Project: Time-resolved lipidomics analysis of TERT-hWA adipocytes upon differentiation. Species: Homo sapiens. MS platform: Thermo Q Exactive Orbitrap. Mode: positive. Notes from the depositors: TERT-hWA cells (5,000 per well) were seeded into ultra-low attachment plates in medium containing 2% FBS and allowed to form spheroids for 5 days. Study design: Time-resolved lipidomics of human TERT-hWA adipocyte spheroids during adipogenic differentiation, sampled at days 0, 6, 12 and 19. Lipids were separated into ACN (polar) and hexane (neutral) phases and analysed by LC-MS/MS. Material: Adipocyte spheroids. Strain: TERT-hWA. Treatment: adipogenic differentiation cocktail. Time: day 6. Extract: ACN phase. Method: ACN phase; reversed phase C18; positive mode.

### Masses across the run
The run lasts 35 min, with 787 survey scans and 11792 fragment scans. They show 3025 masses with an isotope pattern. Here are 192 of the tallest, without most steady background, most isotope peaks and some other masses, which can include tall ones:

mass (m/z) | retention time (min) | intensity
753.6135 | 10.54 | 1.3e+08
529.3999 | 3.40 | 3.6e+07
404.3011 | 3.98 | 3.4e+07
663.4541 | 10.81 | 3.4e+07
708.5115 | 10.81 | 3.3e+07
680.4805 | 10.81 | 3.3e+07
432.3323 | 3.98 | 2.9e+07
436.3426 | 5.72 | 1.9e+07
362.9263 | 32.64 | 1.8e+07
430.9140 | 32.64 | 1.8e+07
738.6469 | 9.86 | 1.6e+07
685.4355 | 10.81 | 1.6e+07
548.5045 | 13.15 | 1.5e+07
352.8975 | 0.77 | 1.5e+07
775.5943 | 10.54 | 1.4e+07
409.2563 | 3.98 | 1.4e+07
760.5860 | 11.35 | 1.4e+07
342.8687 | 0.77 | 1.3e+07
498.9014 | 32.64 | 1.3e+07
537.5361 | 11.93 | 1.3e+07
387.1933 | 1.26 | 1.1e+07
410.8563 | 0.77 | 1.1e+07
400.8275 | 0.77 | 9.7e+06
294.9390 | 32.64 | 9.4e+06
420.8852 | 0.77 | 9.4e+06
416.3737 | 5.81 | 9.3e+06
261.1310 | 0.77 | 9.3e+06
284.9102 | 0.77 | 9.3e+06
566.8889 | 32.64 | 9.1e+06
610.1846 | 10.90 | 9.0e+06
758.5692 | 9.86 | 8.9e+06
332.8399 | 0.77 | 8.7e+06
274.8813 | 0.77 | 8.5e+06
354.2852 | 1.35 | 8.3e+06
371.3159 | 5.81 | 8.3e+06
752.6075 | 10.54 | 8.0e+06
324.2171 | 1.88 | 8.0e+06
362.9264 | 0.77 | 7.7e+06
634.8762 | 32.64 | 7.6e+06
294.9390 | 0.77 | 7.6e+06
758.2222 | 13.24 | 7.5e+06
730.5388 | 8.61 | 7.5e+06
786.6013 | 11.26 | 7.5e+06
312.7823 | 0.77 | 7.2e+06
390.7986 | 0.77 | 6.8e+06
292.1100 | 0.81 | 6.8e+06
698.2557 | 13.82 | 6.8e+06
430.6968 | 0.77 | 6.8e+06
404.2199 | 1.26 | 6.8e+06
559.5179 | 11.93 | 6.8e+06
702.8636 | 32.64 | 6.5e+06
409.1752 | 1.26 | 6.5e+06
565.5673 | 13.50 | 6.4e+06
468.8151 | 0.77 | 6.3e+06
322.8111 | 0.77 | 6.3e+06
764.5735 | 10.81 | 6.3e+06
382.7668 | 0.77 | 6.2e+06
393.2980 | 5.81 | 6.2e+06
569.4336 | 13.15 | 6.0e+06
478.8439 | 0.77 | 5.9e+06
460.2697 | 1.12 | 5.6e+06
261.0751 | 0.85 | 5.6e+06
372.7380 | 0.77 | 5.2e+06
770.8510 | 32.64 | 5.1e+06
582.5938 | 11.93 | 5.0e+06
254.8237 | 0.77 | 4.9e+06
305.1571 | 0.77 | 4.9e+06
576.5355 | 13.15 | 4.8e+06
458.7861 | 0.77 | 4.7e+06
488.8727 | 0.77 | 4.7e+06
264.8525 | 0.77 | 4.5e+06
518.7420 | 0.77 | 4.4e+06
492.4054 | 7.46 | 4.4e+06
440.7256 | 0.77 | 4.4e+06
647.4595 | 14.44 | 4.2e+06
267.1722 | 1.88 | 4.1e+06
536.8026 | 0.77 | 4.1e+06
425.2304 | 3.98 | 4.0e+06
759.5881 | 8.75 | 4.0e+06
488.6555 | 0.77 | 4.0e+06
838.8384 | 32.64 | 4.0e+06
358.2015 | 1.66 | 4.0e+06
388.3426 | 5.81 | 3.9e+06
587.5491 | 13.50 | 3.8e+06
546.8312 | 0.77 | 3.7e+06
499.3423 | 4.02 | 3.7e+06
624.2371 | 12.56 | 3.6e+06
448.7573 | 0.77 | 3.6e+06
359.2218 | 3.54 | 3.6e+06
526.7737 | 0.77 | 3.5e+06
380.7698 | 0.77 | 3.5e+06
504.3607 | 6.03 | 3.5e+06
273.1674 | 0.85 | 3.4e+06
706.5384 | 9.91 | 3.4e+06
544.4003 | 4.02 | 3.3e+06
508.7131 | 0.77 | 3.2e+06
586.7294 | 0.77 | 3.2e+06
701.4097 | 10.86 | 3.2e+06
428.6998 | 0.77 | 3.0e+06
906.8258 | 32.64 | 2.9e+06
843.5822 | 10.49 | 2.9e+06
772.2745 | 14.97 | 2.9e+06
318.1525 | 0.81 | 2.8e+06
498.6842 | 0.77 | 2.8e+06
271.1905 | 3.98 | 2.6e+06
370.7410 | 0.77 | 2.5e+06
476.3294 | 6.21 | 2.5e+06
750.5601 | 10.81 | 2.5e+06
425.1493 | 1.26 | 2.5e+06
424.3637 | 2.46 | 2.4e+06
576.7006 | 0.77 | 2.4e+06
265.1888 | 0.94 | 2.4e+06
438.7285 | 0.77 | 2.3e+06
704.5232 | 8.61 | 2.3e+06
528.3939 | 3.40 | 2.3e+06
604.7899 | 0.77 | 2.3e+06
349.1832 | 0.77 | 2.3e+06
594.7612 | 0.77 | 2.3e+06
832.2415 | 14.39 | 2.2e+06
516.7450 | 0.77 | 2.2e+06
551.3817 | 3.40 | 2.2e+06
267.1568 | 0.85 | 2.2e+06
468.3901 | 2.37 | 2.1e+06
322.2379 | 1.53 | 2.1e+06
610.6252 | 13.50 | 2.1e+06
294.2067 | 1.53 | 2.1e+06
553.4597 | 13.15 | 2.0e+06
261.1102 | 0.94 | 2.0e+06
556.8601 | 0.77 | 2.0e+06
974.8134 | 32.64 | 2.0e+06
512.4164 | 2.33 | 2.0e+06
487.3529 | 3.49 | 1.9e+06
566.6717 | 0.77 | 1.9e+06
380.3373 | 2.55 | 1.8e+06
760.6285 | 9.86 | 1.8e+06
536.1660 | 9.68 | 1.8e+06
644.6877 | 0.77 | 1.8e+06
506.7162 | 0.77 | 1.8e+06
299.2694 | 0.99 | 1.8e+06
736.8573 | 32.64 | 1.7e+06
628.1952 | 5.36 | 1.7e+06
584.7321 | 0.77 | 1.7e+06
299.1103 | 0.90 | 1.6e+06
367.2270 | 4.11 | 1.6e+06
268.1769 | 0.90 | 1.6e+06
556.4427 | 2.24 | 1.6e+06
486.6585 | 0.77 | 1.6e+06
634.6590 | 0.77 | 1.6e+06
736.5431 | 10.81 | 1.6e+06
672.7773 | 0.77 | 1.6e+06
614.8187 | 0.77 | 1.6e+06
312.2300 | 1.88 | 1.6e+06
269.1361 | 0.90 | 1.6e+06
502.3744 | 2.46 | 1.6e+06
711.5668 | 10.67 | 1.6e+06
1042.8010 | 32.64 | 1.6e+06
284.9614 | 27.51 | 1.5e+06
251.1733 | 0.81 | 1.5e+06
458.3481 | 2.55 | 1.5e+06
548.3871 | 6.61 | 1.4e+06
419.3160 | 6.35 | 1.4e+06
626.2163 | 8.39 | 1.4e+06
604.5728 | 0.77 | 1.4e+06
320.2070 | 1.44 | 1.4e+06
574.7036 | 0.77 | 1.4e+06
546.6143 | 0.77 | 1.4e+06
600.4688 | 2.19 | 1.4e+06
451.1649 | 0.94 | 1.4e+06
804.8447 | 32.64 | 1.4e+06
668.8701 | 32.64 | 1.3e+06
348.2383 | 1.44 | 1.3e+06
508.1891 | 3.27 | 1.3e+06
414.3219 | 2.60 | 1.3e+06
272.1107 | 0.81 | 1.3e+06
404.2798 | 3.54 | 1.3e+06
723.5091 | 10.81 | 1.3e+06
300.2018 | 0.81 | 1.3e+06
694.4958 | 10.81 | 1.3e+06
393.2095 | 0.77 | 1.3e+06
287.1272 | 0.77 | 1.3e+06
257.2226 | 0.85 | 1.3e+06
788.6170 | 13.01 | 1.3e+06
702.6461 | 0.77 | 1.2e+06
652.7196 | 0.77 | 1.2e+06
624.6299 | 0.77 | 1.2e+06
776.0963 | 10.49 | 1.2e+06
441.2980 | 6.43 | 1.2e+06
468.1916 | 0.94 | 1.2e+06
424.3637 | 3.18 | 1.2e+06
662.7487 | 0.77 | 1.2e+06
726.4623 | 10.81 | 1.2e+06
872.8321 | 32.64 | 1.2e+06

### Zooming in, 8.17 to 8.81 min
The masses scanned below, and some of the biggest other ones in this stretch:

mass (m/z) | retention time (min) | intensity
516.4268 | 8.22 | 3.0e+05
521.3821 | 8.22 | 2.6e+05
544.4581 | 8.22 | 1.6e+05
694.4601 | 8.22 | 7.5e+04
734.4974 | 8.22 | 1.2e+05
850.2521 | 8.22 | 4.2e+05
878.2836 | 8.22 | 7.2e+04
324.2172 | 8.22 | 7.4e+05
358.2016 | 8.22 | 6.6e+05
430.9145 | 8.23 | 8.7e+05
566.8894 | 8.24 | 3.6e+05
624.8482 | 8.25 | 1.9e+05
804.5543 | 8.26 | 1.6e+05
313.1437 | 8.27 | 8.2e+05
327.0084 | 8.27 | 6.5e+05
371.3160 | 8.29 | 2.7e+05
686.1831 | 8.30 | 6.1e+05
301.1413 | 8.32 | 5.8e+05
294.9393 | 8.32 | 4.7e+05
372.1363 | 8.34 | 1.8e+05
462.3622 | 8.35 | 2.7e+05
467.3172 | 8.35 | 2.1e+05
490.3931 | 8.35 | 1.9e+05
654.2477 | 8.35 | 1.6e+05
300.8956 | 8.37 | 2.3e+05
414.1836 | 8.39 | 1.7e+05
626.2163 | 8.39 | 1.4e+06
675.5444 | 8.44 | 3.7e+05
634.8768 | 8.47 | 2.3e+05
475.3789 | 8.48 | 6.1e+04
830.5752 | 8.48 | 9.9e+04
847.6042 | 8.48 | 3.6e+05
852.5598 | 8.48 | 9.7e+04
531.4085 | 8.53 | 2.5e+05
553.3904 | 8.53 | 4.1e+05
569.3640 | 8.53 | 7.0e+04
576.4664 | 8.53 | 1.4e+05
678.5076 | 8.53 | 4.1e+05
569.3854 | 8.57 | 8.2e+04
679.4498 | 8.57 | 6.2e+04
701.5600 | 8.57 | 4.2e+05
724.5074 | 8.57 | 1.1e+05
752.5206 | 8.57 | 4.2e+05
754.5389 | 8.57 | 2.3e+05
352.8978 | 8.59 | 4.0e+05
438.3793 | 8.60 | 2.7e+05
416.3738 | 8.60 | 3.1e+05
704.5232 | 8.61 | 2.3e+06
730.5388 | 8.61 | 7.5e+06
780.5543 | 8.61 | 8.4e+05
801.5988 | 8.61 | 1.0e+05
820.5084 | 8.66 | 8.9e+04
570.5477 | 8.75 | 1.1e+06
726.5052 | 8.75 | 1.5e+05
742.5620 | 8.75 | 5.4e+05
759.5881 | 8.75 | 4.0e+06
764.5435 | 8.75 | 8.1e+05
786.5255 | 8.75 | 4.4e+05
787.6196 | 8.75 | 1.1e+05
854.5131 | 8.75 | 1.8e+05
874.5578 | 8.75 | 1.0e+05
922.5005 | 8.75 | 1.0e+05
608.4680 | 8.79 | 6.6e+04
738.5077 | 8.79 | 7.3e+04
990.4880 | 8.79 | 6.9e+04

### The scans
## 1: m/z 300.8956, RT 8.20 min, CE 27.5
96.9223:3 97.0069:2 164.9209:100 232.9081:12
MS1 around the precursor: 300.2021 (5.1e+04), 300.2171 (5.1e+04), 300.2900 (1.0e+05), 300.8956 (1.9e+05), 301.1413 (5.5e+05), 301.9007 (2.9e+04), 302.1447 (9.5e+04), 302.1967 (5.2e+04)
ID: Reads as inorganic or metal-containing ion. The spectrum may be mixed.

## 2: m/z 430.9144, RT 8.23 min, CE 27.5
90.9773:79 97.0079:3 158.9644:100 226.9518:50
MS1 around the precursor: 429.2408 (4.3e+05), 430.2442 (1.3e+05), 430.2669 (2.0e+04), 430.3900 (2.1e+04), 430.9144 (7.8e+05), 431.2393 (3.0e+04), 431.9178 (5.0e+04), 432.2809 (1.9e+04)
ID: Reads as salt cluster ion.

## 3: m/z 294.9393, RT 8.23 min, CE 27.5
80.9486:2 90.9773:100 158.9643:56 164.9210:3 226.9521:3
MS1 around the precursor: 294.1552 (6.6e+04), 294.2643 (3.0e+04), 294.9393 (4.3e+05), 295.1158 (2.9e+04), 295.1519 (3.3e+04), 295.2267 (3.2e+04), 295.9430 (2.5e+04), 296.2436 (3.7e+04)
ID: Reads as salt cluster ion.

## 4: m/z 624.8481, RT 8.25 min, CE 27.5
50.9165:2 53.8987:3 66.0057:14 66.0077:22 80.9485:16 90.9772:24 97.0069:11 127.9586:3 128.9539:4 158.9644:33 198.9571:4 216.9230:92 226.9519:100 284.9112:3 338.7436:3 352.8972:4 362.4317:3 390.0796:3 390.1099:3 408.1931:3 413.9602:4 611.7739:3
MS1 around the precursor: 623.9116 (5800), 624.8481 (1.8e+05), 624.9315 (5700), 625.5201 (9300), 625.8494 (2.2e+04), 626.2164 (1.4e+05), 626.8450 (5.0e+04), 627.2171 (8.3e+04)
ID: Reads as inorganic or metal-containing ion.

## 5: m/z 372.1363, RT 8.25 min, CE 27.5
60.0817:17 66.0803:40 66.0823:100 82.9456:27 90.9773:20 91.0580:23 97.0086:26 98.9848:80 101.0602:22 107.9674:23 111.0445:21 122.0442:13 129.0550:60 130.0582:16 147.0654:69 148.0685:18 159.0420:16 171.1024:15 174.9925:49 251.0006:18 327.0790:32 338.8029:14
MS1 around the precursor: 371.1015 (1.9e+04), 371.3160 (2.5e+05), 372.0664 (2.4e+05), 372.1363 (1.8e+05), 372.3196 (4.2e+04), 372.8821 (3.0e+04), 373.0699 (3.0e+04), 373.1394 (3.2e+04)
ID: Neutral losses: C2H7N to 327.0790. Fragments with one fitting formula: 171.1024 C9H15O3+, 147.0654 C6H11O4+, 129.0550 C6H9O3+, 111.0445 C6H7O2+, 101.0602 C5H9O2+. No confident formula. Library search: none. The spectrum may be mixed.

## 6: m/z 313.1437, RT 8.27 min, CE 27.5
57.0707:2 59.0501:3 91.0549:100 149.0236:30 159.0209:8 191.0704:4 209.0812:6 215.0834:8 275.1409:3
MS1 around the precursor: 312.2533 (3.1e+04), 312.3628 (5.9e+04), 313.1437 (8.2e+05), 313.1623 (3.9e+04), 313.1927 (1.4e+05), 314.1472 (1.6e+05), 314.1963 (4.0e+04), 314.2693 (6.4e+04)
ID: [M+H]+ of C19H20O4; probably Benzyl butyl phthalate, CCCCOC(=O)c1ccccc1C(=O)OCc1ccccc1 or a near isomer.
Peak assignments:
  91.0549 C7H7+
  149.0236 C8H5O3+
  209.0812 C11H13O4+

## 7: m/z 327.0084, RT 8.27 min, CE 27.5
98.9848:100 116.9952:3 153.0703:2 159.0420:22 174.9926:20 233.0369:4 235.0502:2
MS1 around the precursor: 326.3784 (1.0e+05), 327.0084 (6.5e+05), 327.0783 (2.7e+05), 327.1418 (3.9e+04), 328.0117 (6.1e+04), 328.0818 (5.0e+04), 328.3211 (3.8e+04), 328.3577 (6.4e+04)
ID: Best ion formula, uncertain: C9H19Cl3O4P+.

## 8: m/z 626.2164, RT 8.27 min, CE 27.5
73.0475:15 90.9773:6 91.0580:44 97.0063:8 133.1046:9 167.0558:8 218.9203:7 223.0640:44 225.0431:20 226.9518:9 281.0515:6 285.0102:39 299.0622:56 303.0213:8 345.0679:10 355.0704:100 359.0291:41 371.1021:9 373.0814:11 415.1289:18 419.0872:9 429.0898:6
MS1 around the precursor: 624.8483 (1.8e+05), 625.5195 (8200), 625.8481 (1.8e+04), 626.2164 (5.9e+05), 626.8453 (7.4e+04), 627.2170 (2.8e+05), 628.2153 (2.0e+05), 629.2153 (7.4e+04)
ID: Reads as siloxane background ion.

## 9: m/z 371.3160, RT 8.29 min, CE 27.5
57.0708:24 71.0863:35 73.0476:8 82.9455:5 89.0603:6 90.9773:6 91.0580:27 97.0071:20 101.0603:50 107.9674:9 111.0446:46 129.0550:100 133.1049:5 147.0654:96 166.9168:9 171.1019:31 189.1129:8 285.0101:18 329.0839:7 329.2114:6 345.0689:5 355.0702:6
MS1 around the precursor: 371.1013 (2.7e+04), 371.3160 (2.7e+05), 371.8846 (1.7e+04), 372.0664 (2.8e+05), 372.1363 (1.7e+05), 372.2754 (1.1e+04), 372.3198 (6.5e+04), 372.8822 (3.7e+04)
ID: Likely Di(2-ethylhexyl) adipate, CCCCC(CC)COC(=O)CCCCC(=O)OCC(CC)CCCC (C22H42O4, [M+H]+). Likely class: Fatty Acyls.
Ranked candidates for C22H42O4 [M+H]+:
  0.86 Di(2-ethylhexyl) adipate, CCCCC(CC)COC(=O)CCCCC(=O)OCC(CC)CCCC
  0.14 not listed
Peak assignments:
  57.0708 C4H9+ from *CCCC
  71.0863 C5H11+
  101.0603 C5H9O2+
  111.0446 C6H7O2+
  129.0550 C6H9O3+
  147.0654 C6H11O4+
  171.1019 C9H15O3+
  189.1129 C9H17O4+

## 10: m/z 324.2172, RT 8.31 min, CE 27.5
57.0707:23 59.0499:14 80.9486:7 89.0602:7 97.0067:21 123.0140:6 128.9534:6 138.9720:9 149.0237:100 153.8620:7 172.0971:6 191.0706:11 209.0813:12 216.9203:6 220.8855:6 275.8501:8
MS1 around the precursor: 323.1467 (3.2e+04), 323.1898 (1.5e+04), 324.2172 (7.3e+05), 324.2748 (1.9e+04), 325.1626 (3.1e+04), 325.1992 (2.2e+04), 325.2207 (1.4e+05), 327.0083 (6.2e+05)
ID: Composition C18H30NO4+; not identified further. This scan alone may not settle the call.
Ranked candidates for C18H26O4 [M+NH4]+:
  0.11 2-O-heptyl 1-O-propyl benzene-1,2-dicarboxylate, CCCCCCCOC(=O)c1ccccc1C(=O)OCCC
  0.03 2-O-heptan-2-yl 1-O-propyl benzene-1,2-dicarboxylate, CCCCCC(C)OC(=O)c1ccccc1C(=O)OCCC
  0.03 4-O-heptyl 1-O-propyl benzene-1,4-dicarboxylate, CCCCCCCOC(=O)c1ccc(C(=O)OCCC)cc1
  0.83 not listed
Peak assignments:
  57.0707 C4H9+
  59.0499 C3H7O+
  149.0237 C8H5O3+
  172.0971 C8H14NO3+
  209.0813 C11H13O4+

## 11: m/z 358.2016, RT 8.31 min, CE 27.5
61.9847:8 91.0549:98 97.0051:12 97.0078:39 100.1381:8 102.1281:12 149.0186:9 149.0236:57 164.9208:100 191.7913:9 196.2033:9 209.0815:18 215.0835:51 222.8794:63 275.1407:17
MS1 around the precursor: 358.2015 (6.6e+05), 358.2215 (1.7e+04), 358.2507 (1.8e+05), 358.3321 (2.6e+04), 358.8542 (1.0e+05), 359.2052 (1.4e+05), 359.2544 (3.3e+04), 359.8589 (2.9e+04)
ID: Best ion formula, uncertain: C21H28NO4+. The call may need more than this one scan. Much of the strong signal is not assigned to this ion.

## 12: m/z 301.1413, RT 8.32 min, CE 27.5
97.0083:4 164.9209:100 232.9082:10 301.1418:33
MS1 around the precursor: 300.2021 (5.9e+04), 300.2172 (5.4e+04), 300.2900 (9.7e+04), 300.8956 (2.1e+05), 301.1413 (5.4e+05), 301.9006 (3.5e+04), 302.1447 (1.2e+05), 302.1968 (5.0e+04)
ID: Composition C16H22NaO4+; not identified further. This ion alone may not settle the call. Much of the strong signal is not assigned to this ion.

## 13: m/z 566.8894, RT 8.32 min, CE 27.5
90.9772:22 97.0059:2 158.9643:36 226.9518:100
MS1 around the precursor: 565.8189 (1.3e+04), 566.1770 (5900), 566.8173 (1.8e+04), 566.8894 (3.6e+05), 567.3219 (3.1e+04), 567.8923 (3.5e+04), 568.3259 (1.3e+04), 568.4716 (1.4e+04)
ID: Reads as salt cluster ion.

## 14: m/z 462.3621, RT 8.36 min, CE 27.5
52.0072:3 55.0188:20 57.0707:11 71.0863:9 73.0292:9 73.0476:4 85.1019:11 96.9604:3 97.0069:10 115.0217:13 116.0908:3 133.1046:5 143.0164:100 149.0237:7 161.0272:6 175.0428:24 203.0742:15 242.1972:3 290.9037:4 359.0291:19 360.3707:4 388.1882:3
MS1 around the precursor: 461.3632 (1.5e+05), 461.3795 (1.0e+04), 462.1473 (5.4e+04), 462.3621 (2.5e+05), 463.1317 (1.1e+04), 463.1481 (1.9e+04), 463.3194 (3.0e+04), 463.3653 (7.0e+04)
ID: Best ion formula, uncertain: C25H52NO4S+.
Ranked candidates for C25H48O4S [M+NH4]+:
  0.34 methyl 3-(3-octadecoxy-3-oxopropyl)sulfanylpropanoate, CCCCCCCCCCCCCCCCCCOC(=O)CCSCCC(=O)OC
  0.03 CCCCCCCCCCCCCCCCOC(=O)CCSCCC(=O)OCCC (in silico)
  0.63 not listed
Peak assignments:
  55.0188 C3H3O+
  57.0707 C4H9+
  71.0863 C5H11+
  73.0292 C3H5O2+
  85.1019 C6H13+
  115.0217 C5H7OS+
  133.1046 C7H17S+
  143.0164 C6H7O2S+
  161.0272 C6H9O3S+
  175.0428 C7H11O3S+
  203.0742 C9H15O3S+

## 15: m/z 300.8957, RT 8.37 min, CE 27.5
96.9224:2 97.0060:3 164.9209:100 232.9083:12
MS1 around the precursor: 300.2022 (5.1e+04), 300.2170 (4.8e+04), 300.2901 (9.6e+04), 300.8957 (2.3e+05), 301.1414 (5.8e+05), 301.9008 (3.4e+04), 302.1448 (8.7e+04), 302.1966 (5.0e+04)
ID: Reads as inorganic or metal-containing ion. The spectrum may be mixed.

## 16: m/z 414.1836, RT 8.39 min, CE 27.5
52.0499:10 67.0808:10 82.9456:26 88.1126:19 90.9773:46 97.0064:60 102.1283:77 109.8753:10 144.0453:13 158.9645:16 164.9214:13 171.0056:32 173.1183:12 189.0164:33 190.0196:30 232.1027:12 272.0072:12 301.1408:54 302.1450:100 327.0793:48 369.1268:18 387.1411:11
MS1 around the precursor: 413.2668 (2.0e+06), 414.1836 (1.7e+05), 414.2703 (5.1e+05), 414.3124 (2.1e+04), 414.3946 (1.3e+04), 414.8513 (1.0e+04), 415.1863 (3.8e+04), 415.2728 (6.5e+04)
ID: Fragments with one fitting formula: 102.1283 C6H16N+, 88.1126 C5H14N+. No confident formula. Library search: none. The spectrum may be mixed.

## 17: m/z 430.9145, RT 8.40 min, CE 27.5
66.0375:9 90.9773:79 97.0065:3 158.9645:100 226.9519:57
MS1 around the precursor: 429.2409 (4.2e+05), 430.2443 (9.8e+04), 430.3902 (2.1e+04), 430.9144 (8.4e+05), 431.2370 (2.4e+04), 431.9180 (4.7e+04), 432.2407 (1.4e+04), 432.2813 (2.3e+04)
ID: Reads as salt cluster ion.

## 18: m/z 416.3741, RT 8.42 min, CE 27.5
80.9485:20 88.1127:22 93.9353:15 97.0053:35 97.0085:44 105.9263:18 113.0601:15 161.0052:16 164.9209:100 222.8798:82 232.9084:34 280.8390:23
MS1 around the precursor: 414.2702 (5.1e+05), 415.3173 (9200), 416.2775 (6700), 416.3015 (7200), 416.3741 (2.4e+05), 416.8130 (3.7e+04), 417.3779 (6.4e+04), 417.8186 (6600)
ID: Best ion formula, uncertain: C24H50NO4+. Much of the strong signal is not assigned to this ion.

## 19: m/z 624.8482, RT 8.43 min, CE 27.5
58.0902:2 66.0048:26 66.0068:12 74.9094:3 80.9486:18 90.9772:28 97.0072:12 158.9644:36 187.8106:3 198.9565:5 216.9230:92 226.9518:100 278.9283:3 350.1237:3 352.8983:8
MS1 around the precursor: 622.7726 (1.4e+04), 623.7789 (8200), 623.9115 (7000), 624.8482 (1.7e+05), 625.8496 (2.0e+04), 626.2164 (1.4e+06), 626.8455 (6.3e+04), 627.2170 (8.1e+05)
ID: Reads as inorganic or metal-containing ion.

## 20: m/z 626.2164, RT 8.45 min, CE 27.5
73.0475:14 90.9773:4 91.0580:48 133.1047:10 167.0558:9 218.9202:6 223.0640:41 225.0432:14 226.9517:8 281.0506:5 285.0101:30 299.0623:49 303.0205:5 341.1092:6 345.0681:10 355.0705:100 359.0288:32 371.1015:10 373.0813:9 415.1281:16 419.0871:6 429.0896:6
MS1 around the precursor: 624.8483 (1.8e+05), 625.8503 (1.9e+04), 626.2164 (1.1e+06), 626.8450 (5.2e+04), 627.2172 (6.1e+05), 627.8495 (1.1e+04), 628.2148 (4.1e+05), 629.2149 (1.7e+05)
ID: Reads as siloxane background ion.

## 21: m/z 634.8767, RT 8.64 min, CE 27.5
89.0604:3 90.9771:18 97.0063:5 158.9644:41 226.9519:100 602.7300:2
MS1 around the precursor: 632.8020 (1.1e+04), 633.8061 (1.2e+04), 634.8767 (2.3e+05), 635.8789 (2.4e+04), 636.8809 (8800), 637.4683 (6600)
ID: Reads as salt cluster ion.

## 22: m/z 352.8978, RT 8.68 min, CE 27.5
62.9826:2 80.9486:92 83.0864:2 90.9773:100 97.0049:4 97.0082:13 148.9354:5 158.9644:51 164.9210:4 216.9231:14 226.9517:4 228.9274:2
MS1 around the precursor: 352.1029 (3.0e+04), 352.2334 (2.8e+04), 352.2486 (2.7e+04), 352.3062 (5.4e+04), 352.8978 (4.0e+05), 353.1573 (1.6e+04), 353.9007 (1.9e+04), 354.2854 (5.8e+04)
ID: Reads as inorganic or metal-containing ion.

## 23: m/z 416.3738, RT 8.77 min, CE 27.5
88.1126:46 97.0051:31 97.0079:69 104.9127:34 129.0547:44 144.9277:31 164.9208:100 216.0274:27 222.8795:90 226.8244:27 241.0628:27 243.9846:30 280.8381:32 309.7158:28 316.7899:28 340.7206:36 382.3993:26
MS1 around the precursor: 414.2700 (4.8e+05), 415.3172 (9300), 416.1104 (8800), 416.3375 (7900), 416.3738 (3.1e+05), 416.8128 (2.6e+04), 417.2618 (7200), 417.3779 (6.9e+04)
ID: Best ion formula, uncertain: C24H50NO4+. Much of the strong signal is not assigned to this ion.

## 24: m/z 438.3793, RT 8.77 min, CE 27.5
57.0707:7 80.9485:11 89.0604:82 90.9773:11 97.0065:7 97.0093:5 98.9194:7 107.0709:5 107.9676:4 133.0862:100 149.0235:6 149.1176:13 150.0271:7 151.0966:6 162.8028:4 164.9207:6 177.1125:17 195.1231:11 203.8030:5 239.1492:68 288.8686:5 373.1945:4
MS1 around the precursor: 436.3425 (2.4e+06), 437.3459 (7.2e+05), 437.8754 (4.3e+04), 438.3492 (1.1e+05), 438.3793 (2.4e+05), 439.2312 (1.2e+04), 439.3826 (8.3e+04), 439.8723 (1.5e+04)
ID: Likely formula C23H48O6 ([M+NH4]+, ion C23H52NO6+). Likely class: Organooxygen compounds.
Ranked candidates for C23H48O6 [M+NH4]+:
  0.13 2-[2-[2-[2-(2-tridecoxyethoxy)ethoxy]ethoxy]ethoxy]ethanol, CCCCCCCCCCCCCOCCOCCOCCOCCOCCO
  0.08 CCCCCCCCCCCC(C)OCCOCCOCCOCCOCCO (in silico)
  0.03 CCCCCCCC(CCCCC)OCCOCCOCCOCCOCCO
  0.76 not listed
Peak assignments:
  57.0707 C4H9+
  107.0709 C4H11O3+
  149.1176 C7H17O3+
  151.0966 C6H15O4+
  195.1231 C8H19O5+
  239.1492 C10H23O6+

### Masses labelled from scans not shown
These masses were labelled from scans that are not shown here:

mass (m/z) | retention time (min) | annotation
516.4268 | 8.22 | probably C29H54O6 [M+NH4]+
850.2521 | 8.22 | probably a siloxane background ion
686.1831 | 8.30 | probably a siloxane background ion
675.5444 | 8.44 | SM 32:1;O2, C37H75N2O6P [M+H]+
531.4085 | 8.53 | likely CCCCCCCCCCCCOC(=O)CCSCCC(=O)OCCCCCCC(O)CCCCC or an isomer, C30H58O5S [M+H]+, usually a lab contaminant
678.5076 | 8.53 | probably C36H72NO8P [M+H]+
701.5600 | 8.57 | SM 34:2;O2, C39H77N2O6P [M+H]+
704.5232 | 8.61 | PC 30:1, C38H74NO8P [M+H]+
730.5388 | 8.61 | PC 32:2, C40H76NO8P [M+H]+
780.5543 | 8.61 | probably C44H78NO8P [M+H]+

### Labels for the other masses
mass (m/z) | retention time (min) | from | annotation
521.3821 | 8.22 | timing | probably [M+Na]+ of the molecule that gives 516.4268 (C29H54O6)
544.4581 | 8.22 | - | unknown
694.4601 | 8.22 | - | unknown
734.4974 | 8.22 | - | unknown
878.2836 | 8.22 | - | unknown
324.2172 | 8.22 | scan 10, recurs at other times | probably C18H30NO4+ (perhaps background, or a peak's tail)
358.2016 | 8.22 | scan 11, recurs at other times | tentatively C21H28NO4+ (the spectrum may be mixed) (perhaps background, or a peak's tail)
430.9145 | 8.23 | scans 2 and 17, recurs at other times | probably a salt cluster ion (perhaps background, or a peak's tail)
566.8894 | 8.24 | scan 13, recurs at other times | probably a salt cluster ion (perhaps background, or a peak's tail)
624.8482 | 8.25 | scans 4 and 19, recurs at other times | probably an inorganic or metal-containing ion (perhaps background, or a peak's tail)
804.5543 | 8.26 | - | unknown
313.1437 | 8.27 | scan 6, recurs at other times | likely Benzyl butyl phthalate or an isomer, C19H20O4 [M+H]+, usually a lab contaminant (perhaps background, or a peak's tail)
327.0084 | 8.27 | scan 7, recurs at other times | tentatively C9H19Cl3O4P+ (perhaps background, or a peak's tail)
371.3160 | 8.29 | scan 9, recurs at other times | likely Di(2-ethylhexyl) adipate, C22H42O4 [M+H]+, usually a lab contaminant (perhaps background, or a peak's tail)
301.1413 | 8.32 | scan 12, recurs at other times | probably C16H22NaO4+ (the spectrum may be mixed) (perhaps background, or a peak's tail)
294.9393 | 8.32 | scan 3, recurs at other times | probably a salt cluster ion (perhaps background, or a peak's tail)
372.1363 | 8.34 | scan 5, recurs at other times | unknown (perhaps background, or a peak's tail)
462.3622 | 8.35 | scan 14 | tentatively C25H52NO4S+
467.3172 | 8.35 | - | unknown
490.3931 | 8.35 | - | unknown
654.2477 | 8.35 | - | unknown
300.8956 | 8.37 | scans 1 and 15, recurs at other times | probably an inorganic or metal-containing ion (perhaps background, or a peak's tail)
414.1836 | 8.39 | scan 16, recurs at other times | unknown (perhaps background, or a peak's tail)
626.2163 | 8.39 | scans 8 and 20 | probably a siloxane background ion
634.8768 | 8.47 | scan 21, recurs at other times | probably a salt cluster ion (perhaps background, or a peak's tail)
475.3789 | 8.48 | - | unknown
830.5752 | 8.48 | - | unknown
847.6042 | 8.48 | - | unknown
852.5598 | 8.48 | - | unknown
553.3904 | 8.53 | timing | probably [M+Na]+ of the molecule that gives 531.4085 (likely CCCCCCCCCCCCOC(=O)CCSCCC(=O)OCCCCCCC(O)CCCCC or an isomer), usually a lab contaminant
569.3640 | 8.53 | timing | probably [M+K]+ of the molecule that gives 531.4085 (likely CCCCCCCCCCCCOC(=O)CCSCCC(=O)OCCCCCCC(O)CCCCC or an isomer), usually a lab contaminant
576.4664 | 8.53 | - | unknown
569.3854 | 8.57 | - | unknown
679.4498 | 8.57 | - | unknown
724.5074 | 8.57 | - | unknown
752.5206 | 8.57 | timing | probably [M+Na]+ of the molecule that gives 730.5388 (PC 32:2)
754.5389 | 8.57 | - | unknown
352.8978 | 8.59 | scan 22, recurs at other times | probably an inorganic or metal-containing ion (perhaps background, or a peak's tail)
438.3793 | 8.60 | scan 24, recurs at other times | probably C23H48O6 [M+NH4]+ (perhaps background, or a peak's tail)
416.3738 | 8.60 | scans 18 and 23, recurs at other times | tentatively C24H50NO4+ (the spectrum may be mixed) (perhaps background, or a peak's tail)
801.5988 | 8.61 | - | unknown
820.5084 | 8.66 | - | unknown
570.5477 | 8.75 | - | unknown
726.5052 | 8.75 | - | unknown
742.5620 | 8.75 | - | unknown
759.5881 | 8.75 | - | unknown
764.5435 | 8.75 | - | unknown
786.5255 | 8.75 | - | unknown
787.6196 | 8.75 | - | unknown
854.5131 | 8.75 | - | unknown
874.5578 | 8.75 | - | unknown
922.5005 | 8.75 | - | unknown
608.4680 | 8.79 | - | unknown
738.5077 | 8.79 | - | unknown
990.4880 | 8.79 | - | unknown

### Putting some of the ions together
- At 8.22 min, 2 masses probably come from one molecule, C29H54O6: 516.4268 [M+NH4]+ and 521.3821 [M+Na]+.
- At 8.53 min, 3 masses probably come from one molecule, likely CCCCCCCCCCCCOC(=O)CCSCCC(=O)OCCCCCCC(O)CCCCC or an isomer (C30H58O5S), usually a lab contaminant: 531.4085 [M+H]+, 553.3904 [M+Na]+ and 569.3640 [M+K]+.
- At 8.61 min, 2 masses probably come from one molecule, PC 32:2 (C40H76NO8P): 730.5388 [M+H]+ and 752.5206 [M+Na]+.